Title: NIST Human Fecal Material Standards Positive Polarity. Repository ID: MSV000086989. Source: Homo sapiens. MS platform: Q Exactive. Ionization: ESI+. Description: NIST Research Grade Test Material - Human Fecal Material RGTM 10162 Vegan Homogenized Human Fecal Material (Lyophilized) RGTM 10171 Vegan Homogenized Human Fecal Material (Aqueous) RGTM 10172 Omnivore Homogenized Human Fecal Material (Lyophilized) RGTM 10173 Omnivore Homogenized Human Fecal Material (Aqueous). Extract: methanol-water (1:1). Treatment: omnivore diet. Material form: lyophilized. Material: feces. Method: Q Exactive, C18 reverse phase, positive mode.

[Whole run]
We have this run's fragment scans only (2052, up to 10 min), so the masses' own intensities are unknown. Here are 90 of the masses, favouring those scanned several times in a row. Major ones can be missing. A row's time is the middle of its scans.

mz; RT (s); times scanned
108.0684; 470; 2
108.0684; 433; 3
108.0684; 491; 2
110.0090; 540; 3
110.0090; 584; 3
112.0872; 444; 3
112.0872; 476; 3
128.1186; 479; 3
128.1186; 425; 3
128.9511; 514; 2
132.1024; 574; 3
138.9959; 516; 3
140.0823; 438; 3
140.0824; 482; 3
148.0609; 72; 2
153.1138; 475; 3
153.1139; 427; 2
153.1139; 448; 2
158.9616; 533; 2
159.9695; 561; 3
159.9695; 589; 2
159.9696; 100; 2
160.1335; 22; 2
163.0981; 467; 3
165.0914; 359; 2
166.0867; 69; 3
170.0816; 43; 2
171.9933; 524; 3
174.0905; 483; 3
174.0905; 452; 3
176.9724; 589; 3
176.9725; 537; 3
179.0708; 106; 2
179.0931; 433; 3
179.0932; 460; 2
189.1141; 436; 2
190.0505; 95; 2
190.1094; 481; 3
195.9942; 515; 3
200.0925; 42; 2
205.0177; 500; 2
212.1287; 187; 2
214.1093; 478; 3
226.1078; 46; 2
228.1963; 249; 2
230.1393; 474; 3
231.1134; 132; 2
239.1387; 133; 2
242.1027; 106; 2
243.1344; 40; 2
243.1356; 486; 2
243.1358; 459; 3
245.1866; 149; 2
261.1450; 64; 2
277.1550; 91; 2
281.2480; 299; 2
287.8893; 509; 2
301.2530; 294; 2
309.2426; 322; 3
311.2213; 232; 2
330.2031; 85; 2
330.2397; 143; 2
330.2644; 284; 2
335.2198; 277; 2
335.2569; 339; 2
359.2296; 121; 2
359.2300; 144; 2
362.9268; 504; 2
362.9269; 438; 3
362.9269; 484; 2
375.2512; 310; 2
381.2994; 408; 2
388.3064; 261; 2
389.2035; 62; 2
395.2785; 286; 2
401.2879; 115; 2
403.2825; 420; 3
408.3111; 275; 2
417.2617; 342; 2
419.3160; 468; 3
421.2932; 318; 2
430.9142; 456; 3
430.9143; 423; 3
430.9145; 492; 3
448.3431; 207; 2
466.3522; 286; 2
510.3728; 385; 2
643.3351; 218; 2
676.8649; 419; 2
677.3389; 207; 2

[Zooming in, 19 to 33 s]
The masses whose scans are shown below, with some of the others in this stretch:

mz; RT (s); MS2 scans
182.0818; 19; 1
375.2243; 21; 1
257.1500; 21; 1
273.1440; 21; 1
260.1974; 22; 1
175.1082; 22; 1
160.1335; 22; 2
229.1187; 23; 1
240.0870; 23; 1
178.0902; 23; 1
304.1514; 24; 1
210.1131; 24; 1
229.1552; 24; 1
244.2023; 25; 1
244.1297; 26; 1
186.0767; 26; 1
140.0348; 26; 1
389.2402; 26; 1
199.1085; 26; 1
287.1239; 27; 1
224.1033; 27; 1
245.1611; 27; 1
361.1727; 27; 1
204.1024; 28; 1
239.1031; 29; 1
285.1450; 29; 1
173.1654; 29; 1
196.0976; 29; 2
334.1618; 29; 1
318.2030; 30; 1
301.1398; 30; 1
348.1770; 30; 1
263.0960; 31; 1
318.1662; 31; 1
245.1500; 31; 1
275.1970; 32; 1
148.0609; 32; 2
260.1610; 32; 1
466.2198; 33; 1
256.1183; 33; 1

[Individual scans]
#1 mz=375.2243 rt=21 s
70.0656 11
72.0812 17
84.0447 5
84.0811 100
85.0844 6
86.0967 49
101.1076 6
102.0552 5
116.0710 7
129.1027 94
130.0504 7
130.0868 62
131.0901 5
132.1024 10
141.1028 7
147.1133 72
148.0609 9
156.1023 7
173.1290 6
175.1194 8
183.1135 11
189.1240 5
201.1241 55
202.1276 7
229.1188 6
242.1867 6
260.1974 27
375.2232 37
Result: Ion C16H31N4O6+, likely [M+H]+ of C16H30N4O6; structure open.
Peak formulas, by exact mass: 375.2232 C16H31N4O6+ precursor; 260.1974 C12H26N3O3+; 242.1867 C12H24N3O2+; 229.1188 C10H17N2O4+; 201.1241 C9H17N2O3+; 189.1240 C8H17N2O3+; 183.1135 C9H15N2O2+; 175.1194 C6H15N4O2+; 173.1290 C8H17N2O2+; 156.1023 C8H14NO2+; 148.0609 C5H10NO4+; 147.1133 C6H15N2O2+; 141.1028 C7H13N2O+; 132.1024 C6H14NO2+; 130.0868 C6H12NO2+; 130.0504 C5H8NO3+; 129.1027 C6H13N2O+; 116.0710 C5H10NO2+; 102.0552 C4H8NO2+; 101.1076 C5H13N2+; 86.0967 C5H12N+; 84.0811 C5H10N+; 84.0447 C4H6NO+; 72.0812 C4H10N+; 70.0656 C4H8N+
Ranked candidates for C16H30N4O6 [M+H]+: aspartylleucyllysine, CC(C)CC(NC(=O)C(N)CC(=O)O)C(=O)NC(CCCCN)C(=O)O: 27%; aspartylisoleucyllysine, CCC(C)C(NC(=O)C(N)CC(=O)O)C(=O)NC(CCCCN)C(=O)O: 6%; leucylaspartyllysine, CC(C)CC(N)C(=O)NC(CC(=O)O)C(=O)NC(CCCCN)C(=O)O: 4%; other: 63%

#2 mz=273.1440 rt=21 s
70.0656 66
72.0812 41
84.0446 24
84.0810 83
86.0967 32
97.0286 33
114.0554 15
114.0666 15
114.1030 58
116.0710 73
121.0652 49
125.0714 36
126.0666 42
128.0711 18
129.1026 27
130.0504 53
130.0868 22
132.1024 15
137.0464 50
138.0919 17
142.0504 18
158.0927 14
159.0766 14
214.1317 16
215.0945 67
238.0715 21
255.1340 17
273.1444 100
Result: Ion formula probably C12H21N2O5+. A better scan would help confirm this.
Peak formulas, by exact mass: 273.1444 C12H21N2O5+ precursor; 255.1340 C12H19N2O4+ (H2O lost); 159.0766 C6H11N2O3+; 142.0504 C6H8NO3+; 138.0919 C8H12NO+; 132.1024 C6H14NO2+; 130.0868 C6H12NO2+; 130.0504 C5H8NO3+; 129.1026 C6H13N2O+; 128.0711 C6H10NO2+; 125.0714 C6H9N2O+; 121.0652 C8H9O+; 116.0710 C5H10NO2+; 114.0554 C5H8NO2+; 97.0286 C5H5O2+; 86.0967 C5H12N+; 84.0810 C5H10N+; 84.0446 C4H6NO+; 72.0812 C4H10N+; 70.0656 C4H8N+

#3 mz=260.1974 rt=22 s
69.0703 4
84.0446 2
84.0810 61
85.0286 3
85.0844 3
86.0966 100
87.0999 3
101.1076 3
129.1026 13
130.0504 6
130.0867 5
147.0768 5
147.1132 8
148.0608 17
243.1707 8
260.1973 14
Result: Ion formula C12H26N3O3+; adduct and structure open. Class: Carboxylic acids and derivatives.
Peak formulas, by exact mass: 260.1973 C12H26N3O3+ precursor; 243.1707 C12H23N2O3+ (NH3 lost); 147.1132 C6H15N2O2+; 147.0768 C5H11N2O3+; 130.0867 C6H12NO2+; 130.0504 C5H8NO3+; 129.1026 C6H13N2O+; 86.0966 C5H12N+; 84.0810 C5H10N+; 69.0703 C5H9+

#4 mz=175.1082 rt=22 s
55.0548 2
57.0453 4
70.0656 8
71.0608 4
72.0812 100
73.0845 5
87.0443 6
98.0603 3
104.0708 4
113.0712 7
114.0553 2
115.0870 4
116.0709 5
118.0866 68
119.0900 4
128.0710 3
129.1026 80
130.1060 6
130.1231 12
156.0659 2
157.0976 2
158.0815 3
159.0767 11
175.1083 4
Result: Putatively Gly-Val (C7H14N2O3, [M+H]+): CC(C)C(NC(=O)CN)C(=O)O Regioisomers cannot be ruled out by MS2. (Organic acids and derivatives > Carboxylic acids and derivatives).
Peak formulas, by exact mass: 175.1083 C7H15N2O3+ precursor; 159.0767 C6H11N2O3+ (CH4 lost); 157.0976 C7H13N2O2+ (H2O lost); 129.1026 C6H13N2O+ (CH2O2 lost); 128.0710 C6H10NO2+ (CH5NO lost); 118.0866 C5H12NO2+ (piece *NC(C(=O)O)C(C)C); 116.0709 C5H10NO2+ (piece *NC(C(=O)O)C(C)C); 115.0870 C5H11N2O+ (C2H4O2 lost); 114.0553 C5H8NO2+ (C2H7NO lost); 113.0712 C5H9N2O+ (C2H6O2 lost); 104.0708 C4H10NO2+ (C3H5NO lost); 98.0603 C5H8NO+ (C2H7NO2 lost); 87.0443 C4H7O2+ (C3H8N2O lost); 72.0812 C4H10N+ valine immonium; 70.0656 C4H8N+; 55.0548 C4H7+

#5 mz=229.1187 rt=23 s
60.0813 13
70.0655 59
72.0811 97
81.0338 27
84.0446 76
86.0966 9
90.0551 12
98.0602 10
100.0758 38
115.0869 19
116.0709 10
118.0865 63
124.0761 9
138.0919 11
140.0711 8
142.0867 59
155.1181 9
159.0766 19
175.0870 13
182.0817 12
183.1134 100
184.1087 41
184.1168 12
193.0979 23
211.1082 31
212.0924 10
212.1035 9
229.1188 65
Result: Ion C10H17N2O4+, likely [M+H]+ of C10H16N2O4; structure open. Class: Carboxylic acids and derivatives.
Peak formulas, by exact mass: 229.1188 C10H17N2O4+ precursor; 212.0924 C10H14NO4+ (NH3 lost); 211.1082 C10H15N2O3+ (H2O lost); 193.0979 C10H13N2O2+ (2 H2O lost); 183.1134 C9H15N2O2+ (CH2O2 lost); 182.0817 C9H12NO3+ (CH5NO lost); 175.0870 C10H11N2O+ (3 H2O lost); 159.0766 C6H11N2O3+ (C4H6O lost); 155.1181 C8H15N2O+ (C2H2O3 lost); 142.0867 C7H12NO2+ (C3H5NO2 lost); 140.0711 C7H10NO2+ (C3H7NO2 lost); 138.0919 C8H12NO+ (C2H5NO3 lost); 124.0761 C7H10NO+; 118.0865 C5H12NO2+; 116.0709 C5H10NO2+; 115.0869 C5H11N2O+; 100.0758 C5H10NO+; 98.0602 C5H8NO+; 90.0551 C3H8NO2+; 86.0966 C5H12N+; 84.0446 C4H6NO+; 81.0338 C5H5O+; 72.0811 C4H10N+; 70.0655 C4H8N+; 60.0813 C3H10N+
Ranked candidates for C10H16N2O4 [M+H]+: Pyroglutamylvaline, CC(C)C(NC(=O)C1CCC(=O)N1)C(=O)O: 19%; 3-(3,6-dioxo-5-propan-2-ylpiperazin-2-yl)propanoic acid, CC(C)C1NC(=O)C(CCC(=O)O)NC1=O: 3%; other: 78%

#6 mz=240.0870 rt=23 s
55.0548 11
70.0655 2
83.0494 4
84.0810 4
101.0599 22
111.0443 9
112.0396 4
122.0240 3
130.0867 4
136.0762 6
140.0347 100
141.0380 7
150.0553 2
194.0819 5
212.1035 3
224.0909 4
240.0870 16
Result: Ion C11H14NO5+, likely [M+H]+ of C11H13NO5; structure open. Class: Pyridines and derivatives.
Peak formulas, by exact mass: 240.0870 C11H14NO5+ precursor; 194.0819 C10H12NO3+ (CH2O2 lost); 140.0347 C6H6NO3+; 136.0762 C8H10NO+; 112.0396 C5H6NO2+; 111.0443 C6H7O2+; 101.0599 C5H9O2+; 83.0494 C5H7O+; 55.0548 C4H7+

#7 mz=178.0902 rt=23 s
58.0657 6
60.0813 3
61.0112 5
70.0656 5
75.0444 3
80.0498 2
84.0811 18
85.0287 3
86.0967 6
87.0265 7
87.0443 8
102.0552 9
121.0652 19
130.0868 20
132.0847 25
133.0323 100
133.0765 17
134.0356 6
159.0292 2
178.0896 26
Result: Ion C7H16NO2S+, likely [M+H]+ of C7H15NO2S; structure open. Class: Carboxylic acids and derivatives.
Peak formulas, by exact mass: 178.0896 C7H16NO2S+ precursor; 133.0323 C5H9O2S+ (C2H7N lost); 132.0847 C6H14NS+ (CH2O2 lost); 130.0868 C6H12NO2+ (CH4S lost); 102.0552 C4H8NO2+ (C3H8S lost); 87.0443 C4H7O2+ (C3H9NS lost); 87.0265 C4H7S+ (C3H9NO2 lost); 86.0967 C5H12N+ (C2H4O2S lost); 84.0811 C5H10N+ (C2H6O2S lost); 70.0656 C4H8N+; 61.0112 C2H5S+; 58.0657 C3H8N+
Ranked candidates for C7H15NO2S [M+H]+: 2-(dimethylamino)-4-methylsulfanylbutanoic acid, CSCCC(C(=O)O)N(C)C: 35%; 2-(ethylamino)-4-methylsulfanylbutanoic acid, CCNC(CCSC)C(=O)O: 6%; other: 59%

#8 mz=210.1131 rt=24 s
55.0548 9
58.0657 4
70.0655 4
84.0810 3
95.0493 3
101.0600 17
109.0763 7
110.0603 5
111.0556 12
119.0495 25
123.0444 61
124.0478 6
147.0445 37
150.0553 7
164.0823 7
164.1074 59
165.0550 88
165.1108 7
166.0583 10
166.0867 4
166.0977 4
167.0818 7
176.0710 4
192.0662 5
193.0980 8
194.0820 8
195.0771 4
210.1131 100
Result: Ion C11H16NO3+, likely [M+H]+ of C11H15NO3; structure open. Class: Carboxylic acids and derivatives.
Peak formulas, by exact mass: 210.1131 C11H16NO3+ precursor; 194.0820 C10H12NO3+ (CH4 lost); 176.0710 C10H10NO2+; 166.0867 C9H12NO2+ (C2H4O lost); 165.0550 C9H9O3+ (C2H7N lost); 164.1074 C10H14NO+ (CH2O2 lost); 150.0553 C8H8NO2+ (C3H8O lost); 147.0445 C9H7O2+; 123.0444 C7H7O2+ (C4H9NO lost); 119.0495 C8H7O+ (C3H9NO2 lost); 110.0603 C6H8NO+; 101.0600 C5H9O2+; 70.0655 C4H8N+; 58.0657 C3H8N+; 55.0548 C4H7+
Ranked candidates for C11H15NO3 [M+H]+: CN(C)C(Cc1ccc(O)cc1)C(=O)O: 24%; other: 76%

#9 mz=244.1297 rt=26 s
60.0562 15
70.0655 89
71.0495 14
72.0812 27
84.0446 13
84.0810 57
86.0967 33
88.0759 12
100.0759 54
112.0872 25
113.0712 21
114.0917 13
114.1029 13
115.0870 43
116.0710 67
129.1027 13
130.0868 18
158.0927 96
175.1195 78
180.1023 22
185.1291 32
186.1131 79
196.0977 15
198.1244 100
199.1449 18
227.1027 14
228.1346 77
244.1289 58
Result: Ion C10H18N3O4+, likely [M+H]+ of C10H17N3O4; structure open. Class: Carboxylic acids and derivatives.
Peak formulas, by exact mass: 244.1289 C10H18N3O4+ precursor; 227.1027 C10H15N2O4+ (NH3 lost); 198.1244 C9H16N3O2+ (CH2O2 lost); 186.1131 C9H16NO3+ (CH2N2O lost); 185.1291 C9H17N2O2+ (CHNO2 lost); 158.0927 C6H12N3O2+ (C4H6O2 lost); 130.0868 C6H12NO2+; 129.1027 C6H13N2O+; 116.0710 C5H10NO2+; 115.0870 C5H11N2O+; 114.1029 C5H12N3+; 114.0917 C6H12NO+; 113.0712 C5H9N2O+; 112.0872 C5H10N3+; 100.0759 C5H10NO+; 88.0759 C4H10NO+; 86.0967 C5H12N+; 84.0810 C5H10N+; 84.0446 C4H6NO+; 72.0812 C4H10N+; 71.0495 C4H7O+; 70.0655 C4H8N+
Ranked candidates for C10H17N3O4 [M+H]+: NCCCC(NC(=O)C1CCC(=O)N1)C(=O)O (in silico): 5%; Prolyl-Gamma-glutamate, NC(CCC(=O)NC(=O)C1CCCN1)C(=O)O: 4%; Pro-Gln, NC(=O)CCC(NC(=O)C1CCCN1)C(=O)O: 4%; other: 87%

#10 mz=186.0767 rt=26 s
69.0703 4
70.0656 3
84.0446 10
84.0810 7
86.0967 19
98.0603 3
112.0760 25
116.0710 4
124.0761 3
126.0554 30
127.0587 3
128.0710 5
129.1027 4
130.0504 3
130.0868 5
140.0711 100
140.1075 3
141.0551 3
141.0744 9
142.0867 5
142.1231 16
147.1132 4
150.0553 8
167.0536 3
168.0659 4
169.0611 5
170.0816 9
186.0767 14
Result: Ion formula C8H12NO4+; adduct and structure open.
Peak formulas, by exact mass: 186.0767 C8H12NO4+ precursor; 168.0659 C8H10NO3+ (H2O lost); 150.0553 C8H8NO2+ (2 H2O lost); 142.0867 C7H12NO2+ (CO2 lost); 140.0711 C7H10NO2+ (CH2O2 lost); 130.0868 C6H12NO2+ (C2O2 lost); 128.0710 C6H10NO2+ (C2H2O2 lost); 126.0554 C6H8NO2+ (C2H4O2 lost); 112.0760 C6H10NO+ (C2H2O3 lost); 86.0967 C5H12N+ (C3O4 lost); 84.0810 C5H10N+; 84.0446 C4H6NO+
Ranked candidates for C8H11NO4 [M+H]+: 1-(2-oxopropanoyl)pyrrolidine-2-carboxylic acid, CC(=O)C(=O)N1CCCC1C(=O)O: 23%; other: 77%

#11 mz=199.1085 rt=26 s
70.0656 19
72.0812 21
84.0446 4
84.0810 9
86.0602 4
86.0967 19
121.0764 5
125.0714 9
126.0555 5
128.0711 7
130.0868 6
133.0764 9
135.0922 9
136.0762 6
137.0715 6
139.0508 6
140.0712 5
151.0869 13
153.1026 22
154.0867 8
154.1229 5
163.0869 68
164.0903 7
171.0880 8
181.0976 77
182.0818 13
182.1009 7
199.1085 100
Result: Ion C9H15N2O3+, likely [M+H]+ of C9H14N2O3; structure open.
Peak formulas, by exact mass: 199.1085 C9H15N2O3+ precursor; 182.0818 C9H12NO3+ (NH3 lost); 181.0976 C9H13N2O2+ (H2O lost); 163.0869 C9H11N2O+ (2 H2O lost); 154.0867 C8H12NO2+ (CH3NO lost); 153.1026 C8H13N2O+ (CH2O2 lost); 151.0869 C8H11N2O+ (CH4O2 lost); 140.0712 C7H10NO2+ (C2H5NO lost); 139.0508 C6H7N2O2+ (C3H8O lost); 137.0715 C7H9N2O+ (C2H6O2 lost); 136.0762 C8H10NO+ (CH5NO2 lost); 135.0922 C8H11N2+ (CH2O2 + H2O lost); 133.0764 C8H9N2+; 130.0868 C6H12NO2+ (C3H3NO lost); 128.0711 C6H10NO2+ (C3H5NO lost); 126.0555 C6H8NO2+ (C3H7NO lost); 125.0714 C6H9N2O+ (C3H6O2 lost); 121.0764 C7H9N2+ (C2H6O3 lost); 86.0967 C5H12N+; 86.0602 C4H8NO+; 84.0810 C5H10N+; 84.0446 C4H6NO+; 72.0812 C4H10N+; 70.0656 C4H8N+
Ranked candidates for C9H14N2O3 [M+H]+: 2-Methyl-3-(2',3',4'-trihydroxybutyl)pyrazine, Cc1nccnc1CC(O)C(O)CO: 8%; 4-(6-methylpyrazin-2-yl)butane-1,2,3-triol, Cc1cncc(CC(O)C(O)CO)n1: 4%; other: 88%

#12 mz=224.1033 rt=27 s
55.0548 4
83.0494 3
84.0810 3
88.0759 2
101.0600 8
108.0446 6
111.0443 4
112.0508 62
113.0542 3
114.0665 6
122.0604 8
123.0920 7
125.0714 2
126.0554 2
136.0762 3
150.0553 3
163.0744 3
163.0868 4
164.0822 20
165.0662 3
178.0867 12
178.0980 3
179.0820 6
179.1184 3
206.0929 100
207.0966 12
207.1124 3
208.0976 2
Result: Ion C10H14N3O3+, likely [M+H]+ of C10H13N3O3; structure open.
Peak formulas, by exact mass: 206.0929 C10H12N3O2+ (H2O lost); 179.0820 C9H11N2O2+ (CH3NO lost); 164.0822 C8H10N3O+ (C2H4O2 lost); 123.0920 C7H11N2+; 122.0604 C7H8NO+; 114.0665 C4H8N3O+; 112.0508 C4H6N3O+; 111.0443 C6H7O2+; 108.0446 C6H6NO+; 101.0600 C5H9O2+; 55.0548 C4H7+

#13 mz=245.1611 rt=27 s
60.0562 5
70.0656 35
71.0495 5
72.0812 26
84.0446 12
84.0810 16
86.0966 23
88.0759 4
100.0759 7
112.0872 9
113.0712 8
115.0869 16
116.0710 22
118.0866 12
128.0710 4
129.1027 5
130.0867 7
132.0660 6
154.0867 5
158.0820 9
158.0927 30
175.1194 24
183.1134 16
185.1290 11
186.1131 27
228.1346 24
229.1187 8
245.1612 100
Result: [M+H]+ of C10H20N4O3. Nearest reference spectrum C4:0 N-Acyl Arginine, CCCC(=O)NC(CCCN=C(N)N)C(=O)O; the fit is partial, so an isomer is as likely.
Peak formulas, by exact mass: 245.1612 C10H21N4O3+ precursor; 228.1346 C10H18N3O3+ (NH3 lost); 186.1131 C9H16NO3+ (CH5N3 lost); 185.1290 C9H17N2O2+ (CH4N2O lost); 175.1194 C6H15N4O2+ (C4H6O lost); 158.0927 C6H12N3O2+ (C4H9NO lost); 116.0710 C5H10NO2+; 115.0869 C5H11N2O+; 113.0712 C5H9N2O+; 112.0872 C5H10N3+; 88.0759 C4H10NO+; 72.0812 C4H10N+; 71.0495 C4H7O+; 70.0656 C4H8N+

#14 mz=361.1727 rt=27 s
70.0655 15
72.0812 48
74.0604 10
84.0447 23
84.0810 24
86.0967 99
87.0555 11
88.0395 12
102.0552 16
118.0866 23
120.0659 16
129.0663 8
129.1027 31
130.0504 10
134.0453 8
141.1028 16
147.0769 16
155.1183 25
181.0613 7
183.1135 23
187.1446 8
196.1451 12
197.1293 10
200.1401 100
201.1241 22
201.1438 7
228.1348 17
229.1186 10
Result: Ion C14H25N4O7+, likely [M+H]+ of C14H24N4O7; structure open.
Peak formulas, by exact mass: 229.1186 C10H17N2O4+; 228.1348 C10H18N3O3+; 201.1241 C9H17N2O3+; 200.1401 C9H18N3O2+; 197.1293 C10H17N2O2+; 196.1451 C10H18N3O+; 187.1446 C9H19N2O2+; 183.1135 C9H15N2O2+; 181.0613 C8H9N2O3+; 155.1183 C8H15N2O+; 147.0769 C5H11N2O3+; 141.1028 C7H13N2O+; 134.0453 C4H8NO4+; 130.0504 C5H8NO3+; 129.1027 C6H13N2O+; 129.0663 C5H9N2O2+; 120.0659 C4H10NO3+; 118.0866 C5H12NO2+; 102.0552 C4H8NO2+; 88.0395 C3H6NO2+; 87.0555 C3H7N2O+; 86.0967 C5H12N+; 84.0810 C5H10N+; 84.0447 C4H6NO+; 74.0604 C3H8NO+; 72.0812 C4H10N+; 70.0655 C4H8N+

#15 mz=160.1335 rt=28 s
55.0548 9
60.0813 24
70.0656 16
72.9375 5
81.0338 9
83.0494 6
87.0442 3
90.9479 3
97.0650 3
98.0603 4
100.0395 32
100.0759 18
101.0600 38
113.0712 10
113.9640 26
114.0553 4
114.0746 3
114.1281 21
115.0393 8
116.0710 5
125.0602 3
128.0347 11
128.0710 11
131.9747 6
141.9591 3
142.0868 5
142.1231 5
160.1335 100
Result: Ion formula C8H18NO2+; adduct and structure open.
Peak formulas, by exact mass: 160.1335 C8H18NO2+ precursor; 142.1231 C8H16NO+ (H2O lost); 116.0710 C5H10NO2+ (C3H8 lost); 114.1281 C7H16N+ (CH2O2 lost); 101.0600 C5H9O2+ (C3H9N lost); 100.0759 C5H10NO+ (C3H8O lost); 98.0603 C5H8NO+; 97.0650 C6H9O+; 87.0442 C4H7O2+ (C4H11N lost); 83.0494 C5H7O+; 81.0338 C5H5O+; 70.0656 C4H8N+ (C4H10O2 lost); 60.0813 C3H10N+; 55.0548 C4H7+

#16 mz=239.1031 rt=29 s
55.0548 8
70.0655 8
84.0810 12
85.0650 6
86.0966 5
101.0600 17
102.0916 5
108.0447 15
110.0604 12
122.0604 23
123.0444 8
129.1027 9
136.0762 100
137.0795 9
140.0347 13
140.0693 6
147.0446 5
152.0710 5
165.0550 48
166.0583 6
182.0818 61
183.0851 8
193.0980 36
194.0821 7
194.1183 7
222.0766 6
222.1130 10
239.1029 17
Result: Formula C11H14N2O4, ion [M+H]+. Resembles Gly-Tyr (NCC(=O)NC(Cc1ccc(O)cc1)C(=O)O) but not peak for peak; possibly an isomer.
Peak formulas, by exact mass: 239.1029 C11H15N2O4+ precursor; 222.0766 C11H12NO4+ (NH3 lost); 194.0821 C10H12NO3+ (CH3NO lost); 193.0980 C10H13N2O2+ (CH2O2 lost); 182.0818 C9H12NO3+ (C2H3NO lost); 165.0550 C9H9O3+ (C2H6N2O lost); 147.0446 C9H7O2+ (C2H8N2O2 lost); 140.0347 C6H6NO3+ (C5H9NO lost); 136.0762 C8H10NO+; 123.0444 C7H7O2+; 86.0966 C5H12N+; 84.0810 C5H10N+; 70.0655 C4H8N+

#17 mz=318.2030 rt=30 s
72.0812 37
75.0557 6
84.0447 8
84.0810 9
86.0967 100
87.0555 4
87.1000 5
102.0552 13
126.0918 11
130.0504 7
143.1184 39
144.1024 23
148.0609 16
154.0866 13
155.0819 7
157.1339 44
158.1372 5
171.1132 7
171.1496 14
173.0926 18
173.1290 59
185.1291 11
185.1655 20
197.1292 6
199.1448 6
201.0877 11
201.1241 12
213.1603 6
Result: Ion C14H28N3O5+, likely [M+H]+ of C14H27N3O5; structure open.
Peak formulas, by exact mass: 213.1603 C11H21N2O2+; 201.1241 C9H17N2O3+; 201.0877 C8H13N2O4+; 199.1448 C10H19N2O2+; 197.1292 C10H17N2O2+; 185.1655 C10H21N2O+; 185.1291 C9H17N2O2+; 173.1290 C8H17N2O2+; 173.0926 C7H13N2O3+; 171.1496 C9H19N2O+; 171.1132 C8H15N2O2+; 157.1339 C8H17N2O+; 155.0819 C7H11N2O2+; 154.0866 C8H12NO2+; 148.0609 C5H10NO4+; 144.1024 C7H14NO2+; 143.1184 C7H15N2O+; 130.0504 C5H8NO3+; 126.0918 C7H12NO+; 102.0552 C4H8NO2+; 87.0555 C3H7N2O+; 86.0967 C5H12N+; 84.0810 C5H10N+; 84.0447 C4H6NO+; 75.0557 C2H7N2O+; 72.0812 C4H10N+
Ranked candidates for C14H27N3O5 [M+H]+: Ser-Ile-Val, CCC(C)C(NC(=O)C(N)CO)C(=O)NC(C(=O)O)C(C)C: 15%; Ser-Leu-Val, CC(C)CC(NC(=O)C(N)CO)C(=O)NC(C(=O)O)C(C)C: 13%; Leu-Ser-Val, CC(C)CC(N)C(=O)NC(CO)C(=O)NC(C(=O)O)C(C)C: 6%; Val-Leu-Ser, CC(C)CC(NC(=O)C(N)C(C)C)C(=O)NC(CO)C(=O)O: 4%; Val-Ile-Ser, CCC(C)C(NC(=O)C(N)C(C)C)C(=O)NC(CO)C(=O)O: 4%; other: 58%

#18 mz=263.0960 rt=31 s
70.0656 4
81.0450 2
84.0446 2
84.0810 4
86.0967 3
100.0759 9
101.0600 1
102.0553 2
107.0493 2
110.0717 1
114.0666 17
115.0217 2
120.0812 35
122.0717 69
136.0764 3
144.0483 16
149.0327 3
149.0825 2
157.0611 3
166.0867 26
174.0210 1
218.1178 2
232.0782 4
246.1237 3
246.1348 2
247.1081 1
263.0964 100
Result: Small ions: 122.0717 C6H8N3+, 120.0812 C8H10N+, 84.0810 C5H10N+, 70.0656 C4H8N+. Often a marker: 120.0812 (phenylalanine immonium); isomers are possible.

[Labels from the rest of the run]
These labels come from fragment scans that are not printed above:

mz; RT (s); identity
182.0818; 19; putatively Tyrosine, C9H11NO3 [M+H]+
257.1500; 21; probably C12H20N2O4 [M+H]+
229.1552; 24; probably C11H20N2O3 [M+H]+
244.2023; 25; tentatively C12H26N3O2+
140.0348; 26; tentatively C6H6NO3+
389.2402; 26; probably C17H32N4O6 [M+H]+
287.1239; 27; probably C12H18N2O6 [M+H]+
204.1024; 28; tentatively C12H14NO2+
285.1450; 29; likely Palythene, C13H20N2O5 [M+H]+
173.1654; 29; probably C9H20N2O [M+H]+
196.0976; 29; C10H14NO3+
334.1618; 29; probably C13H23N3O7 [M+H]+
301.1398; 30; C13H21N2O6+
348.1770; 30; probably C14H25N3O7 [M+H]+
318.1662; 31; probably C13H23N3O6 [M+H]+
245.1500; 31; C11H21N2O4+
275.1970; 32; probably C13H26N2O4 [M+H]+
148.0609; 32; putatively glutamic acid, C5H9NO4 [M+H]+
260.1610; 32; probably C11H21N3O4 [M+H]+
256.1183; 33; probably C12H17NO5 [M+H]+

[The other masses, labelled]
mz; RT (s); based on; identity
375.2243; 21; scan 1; probably C16H30N4O6 [M+H]+
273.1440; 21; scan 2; tentatively C12H21N2O5+
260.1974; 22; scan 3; C12H26N3O3+
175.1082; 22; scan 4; putatively Gly-Val, C7H14N2O3 [M+H]+
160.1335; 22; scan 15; C8H18NO2+
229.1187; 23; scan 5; probably C10H16N2O4 [M+H]+
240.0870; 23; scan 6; probably C11H13NO5 [M+H]+
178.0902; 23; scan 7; probably C7H15NO2S [M+H]+
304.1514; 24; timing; probably [M+NH4]+ of the molecule that gives 287.1239 (C12H18N2O6)
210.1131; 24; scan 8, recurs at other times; probably C11H15NO3 [M+H]+ (perhaps background, or a peak's tail)
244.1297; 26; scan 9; probably C10H17N3O4 [M+H]+
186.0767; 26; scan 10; C8H12NO4+
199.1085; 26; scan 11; probably C9H14N2O3 [M+H]+
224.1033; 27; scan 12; probably C10H13N3O3 [M+H]+
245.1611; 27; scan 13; tentatively C4:0 N-Acyl Arginine or an isomer, C10H20N4O3 [M+H]+
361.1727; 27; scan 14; probably C14H24N4O7 [M+H]+
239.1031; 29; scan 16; tentatively Gly-Tyr or an isomer, C11H14N2O4 [M+H]+
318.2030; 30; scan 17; probably C14H27N3O5 [M+H]+
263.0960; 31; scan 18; unknown
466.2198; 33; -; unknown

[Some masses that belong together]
- At 27 s, 2 masses probably come from one molecule, C12H18N2O6: 287.1239 [M+H]+ and 304.1514 [M+NH4]+.